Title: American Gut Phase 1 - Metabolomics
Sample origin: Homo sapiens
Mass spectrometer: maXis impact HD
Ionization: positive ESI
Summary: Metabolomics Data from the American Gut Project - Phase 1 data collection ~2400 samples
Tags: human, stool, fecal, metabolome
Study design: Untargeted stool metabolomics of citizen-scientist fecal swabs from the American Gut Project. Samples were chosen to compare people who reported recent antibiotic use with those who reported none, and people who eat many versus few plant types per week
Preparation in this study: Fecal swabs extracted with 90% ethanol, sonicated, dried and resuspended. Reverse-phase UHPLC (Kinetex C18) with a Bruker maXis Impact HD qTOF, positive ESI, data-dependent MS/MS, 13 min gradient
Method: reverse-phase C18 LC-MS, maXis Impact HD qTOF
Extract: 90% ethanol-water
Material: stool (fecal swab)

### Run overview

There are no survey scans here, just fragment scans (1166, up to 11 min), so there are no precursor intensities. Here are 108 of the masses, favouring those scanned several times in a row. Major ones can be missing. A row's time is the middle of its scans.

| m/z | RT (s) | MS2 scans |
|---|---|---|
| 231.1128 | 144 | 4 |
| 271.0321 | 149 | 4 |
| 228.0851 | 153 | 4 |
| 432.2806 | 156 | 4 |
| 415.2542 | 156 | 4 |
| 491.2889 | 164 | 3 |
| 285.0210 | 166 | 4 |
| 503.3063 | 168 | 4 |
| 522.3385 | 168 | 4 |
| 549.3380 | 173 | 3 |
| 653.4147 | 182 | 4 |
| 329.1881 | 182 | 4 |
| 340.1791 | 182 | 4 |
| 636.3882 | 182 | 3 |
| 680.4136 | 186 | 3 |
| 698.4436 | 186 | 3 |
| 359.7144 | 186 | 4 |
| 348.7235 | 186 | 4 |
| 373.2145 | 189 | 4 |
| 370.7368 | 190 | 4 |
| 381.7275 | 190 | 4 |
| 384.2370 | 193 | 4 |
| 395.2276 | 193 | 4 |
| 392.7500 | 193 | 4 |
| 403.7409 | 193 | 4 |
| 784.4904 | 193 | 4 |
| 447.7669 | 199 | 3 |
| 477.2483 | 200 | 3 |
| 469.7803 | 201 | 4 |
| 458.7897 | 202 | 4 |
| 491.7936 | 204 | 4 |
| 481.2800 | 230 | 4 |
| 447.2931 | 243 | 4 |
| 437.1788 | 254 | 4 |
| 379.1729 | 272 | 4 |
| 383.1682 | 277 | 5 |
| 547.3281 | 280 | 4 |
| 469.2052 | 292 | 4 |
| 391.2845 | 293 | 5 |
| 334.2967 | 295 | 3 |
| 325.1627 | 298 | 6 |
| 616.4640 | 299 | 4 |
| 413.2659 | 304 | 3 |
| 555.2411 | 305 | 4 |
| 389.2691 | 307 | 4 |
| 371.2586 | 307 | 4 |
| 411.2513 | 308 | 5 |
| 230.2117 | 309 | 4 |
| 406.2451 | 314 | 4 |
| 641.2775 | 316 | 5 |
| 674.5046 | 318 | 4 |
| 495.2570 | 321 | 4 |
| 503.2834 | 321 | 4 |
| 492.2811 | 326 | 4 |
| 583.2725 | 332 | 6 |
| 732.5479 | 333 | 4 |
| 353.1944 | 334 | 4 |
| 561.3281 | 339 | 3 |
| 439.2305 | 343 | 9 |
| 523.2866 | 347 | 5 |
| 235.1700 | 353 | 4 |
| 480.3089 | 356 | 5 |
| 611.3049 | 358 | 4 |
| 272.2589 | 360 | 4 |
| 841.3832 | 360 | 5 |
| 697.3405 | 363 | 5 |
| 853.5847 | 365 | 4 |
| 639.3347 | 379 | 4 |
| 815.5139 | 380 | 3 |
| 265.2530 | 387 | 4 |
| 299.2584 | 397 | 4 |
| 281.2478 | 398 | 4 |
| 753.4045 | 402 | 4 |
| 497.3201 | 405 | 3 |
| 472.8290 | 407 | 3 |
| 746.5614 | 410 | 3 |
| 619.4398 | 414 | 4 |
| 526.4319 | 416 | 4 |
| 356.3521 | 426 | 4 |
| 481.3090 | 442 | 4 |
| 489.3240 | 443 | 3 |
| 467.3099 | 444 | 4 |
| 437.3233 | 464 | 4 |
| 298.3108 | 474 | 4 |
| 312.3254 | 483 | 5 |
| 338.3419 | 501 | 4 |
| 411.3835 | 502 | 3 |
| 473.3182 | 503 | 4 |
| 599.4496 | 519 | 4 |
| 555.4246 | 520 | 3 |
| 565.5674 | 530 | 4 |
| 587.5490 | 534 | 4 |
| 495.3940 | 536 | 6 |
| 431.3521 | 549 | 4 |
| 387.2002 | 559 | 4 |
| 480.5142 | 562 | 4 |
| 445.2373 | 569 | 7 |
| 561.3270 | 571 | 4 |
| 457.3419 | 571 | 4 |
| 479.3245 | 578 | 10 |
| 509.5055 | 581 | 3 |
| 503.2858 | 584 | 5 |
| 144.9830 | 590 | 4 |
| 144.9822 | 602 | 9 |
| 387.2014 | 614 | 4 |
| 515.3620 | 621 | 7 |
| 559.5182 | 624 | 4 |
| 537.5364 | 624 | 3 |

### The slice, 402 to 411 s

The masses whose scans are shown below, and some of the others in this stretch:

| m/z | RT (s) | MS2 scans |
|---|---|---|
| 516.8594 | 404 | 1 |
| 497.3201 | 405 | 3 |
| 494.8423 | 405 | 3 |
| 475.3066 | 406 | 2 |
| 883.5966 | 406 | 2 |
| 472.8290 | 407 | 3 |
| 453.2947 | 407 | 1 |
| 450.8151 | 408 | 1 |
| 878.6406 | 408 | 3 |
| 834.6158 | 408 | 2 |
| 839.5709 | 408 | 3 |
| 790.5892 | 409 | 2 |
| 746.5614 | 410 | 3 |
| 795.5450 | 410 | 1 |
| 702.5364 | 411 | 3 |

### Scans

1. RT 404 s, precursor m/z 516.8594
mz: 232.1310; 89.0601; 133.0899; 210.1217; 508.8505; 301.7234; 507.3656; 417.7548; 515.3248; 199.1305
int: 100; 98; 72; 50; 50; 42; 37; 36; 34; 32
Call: By mass alone: 89.0601 C4H9O2+. Often a marker: 89.0601 (polyethylene glycol unit); isomers are possible. No confident formula. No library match.

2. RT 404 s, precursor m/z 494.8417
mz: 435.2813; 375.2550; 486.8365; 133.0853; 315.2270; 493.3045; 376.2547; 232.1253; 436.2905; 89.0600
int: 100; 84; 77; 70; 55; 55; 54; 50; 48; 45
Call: By mass alone: 89.0600 C4H9O2+. Often a marker: 89.0600 (polyethylene glycol unit); isomers are possible. No confident formula. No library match.

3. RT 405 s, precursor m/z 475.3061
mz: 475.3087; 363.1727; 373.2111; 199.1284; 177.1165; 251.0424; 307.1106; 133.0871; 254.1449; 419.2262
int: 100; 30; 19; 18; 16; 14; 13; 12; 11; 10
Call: No confident formula. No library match.

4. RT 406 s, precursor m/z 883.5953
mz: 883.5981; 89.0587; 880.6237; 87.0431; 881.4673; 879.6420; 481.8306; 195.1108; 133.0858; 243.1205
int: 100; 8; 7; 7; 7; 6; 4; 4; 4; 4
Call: Tentative composition C43H88NaO16+. Another ion of the same compound would help confirm this.

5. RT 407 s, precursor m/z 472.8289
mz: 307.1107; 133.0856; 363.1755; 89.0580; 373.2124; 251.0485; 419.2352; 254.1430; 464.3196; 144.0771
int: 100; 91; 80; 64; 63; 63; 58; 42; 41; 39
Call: No confident formula. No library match.

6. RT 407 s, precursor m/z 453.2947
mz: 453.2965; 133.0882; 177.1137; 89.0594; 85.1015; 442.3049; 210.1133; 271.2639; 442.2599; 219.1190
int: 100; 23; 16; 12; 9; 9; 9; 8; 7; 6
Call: Candidate ion formulas, none certain: C24H41N2O6+, score 0.55. The first would be C24H40N2O6 as [M+H]+. Under C24H41N2O6+: fragments: 271.2639 C17H35O2+, 210.1133 C11H16NO3+, 85.1015 C6H13+. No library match.

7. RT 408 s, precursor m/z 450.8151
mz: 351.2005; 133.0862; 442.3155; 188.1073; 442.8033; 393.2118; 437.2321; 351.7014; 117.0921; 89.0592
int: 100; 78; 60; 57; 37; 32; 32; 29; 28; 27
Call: By mass alone: 133.0862 C6H13O3+, 89.0592 C4H9O2+. Often a marker: 133.0862 (polyethylene glycol unit), 89.0592 (polyethylene glycol unit); isomers are possible. No confident formula. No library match.

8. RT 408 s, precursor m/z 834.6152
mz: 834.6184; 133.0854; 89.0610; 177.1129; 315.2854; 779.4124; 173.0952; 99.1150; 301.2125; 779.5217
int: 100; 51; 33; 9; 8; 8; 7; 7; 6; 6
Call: Ion C41H88NO15+, likely [M+NH4]+ of C41H84O15; structure open.

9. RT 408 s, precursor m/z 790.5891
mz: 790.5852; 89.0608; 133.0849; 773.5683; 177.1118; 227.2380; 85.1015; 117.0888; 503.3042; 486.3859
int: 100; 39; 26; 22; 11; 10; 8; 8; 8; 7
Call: Tentative composition C39H84NO14+.

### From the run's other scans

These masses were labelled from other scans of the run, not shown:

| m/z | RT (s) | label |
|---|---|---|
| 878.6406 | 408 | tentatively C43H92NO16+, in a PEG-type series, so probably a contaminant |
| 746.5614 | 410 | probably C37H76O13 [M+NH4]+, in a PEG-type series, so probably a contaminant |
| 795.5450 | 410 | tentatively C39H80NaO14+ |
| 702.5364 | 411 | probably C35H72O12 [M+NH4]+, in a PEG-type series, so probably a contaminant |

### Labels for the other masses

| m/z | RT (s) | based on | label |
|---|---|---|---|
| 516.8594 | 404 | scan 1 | unknown |
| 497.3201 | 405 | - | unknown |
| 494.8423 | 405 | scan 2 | unknown |
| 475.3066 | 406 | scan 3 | unknown |
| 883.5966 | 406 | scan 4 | tentatively C43H88NaO16+ |
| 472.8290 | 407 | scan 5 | unknown |
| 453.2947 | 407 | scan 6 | unknown |
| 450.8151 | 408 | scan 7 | unknown |
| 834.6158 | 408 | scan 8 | probably C41H84O15 [M+NH4]+, in a PEG-type series, so probably a contaminant |
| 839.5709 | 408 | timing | probably [M+Na]+ of the molecule that gives 834.6158 (C41H84O15), in a PEG-type series, so probably a contaminant |
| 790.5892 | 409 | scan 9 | tentatively C39H84NO14+, in a PEG-type series, so probably a contaminant |

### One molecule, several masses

- At 408 s, 2 masses probably come from one molecule, C41H84O15, in a PEG-type series, so probably a contaminant: 834.6158 [M+NH4]+ and 839.5709 [M+Na]+.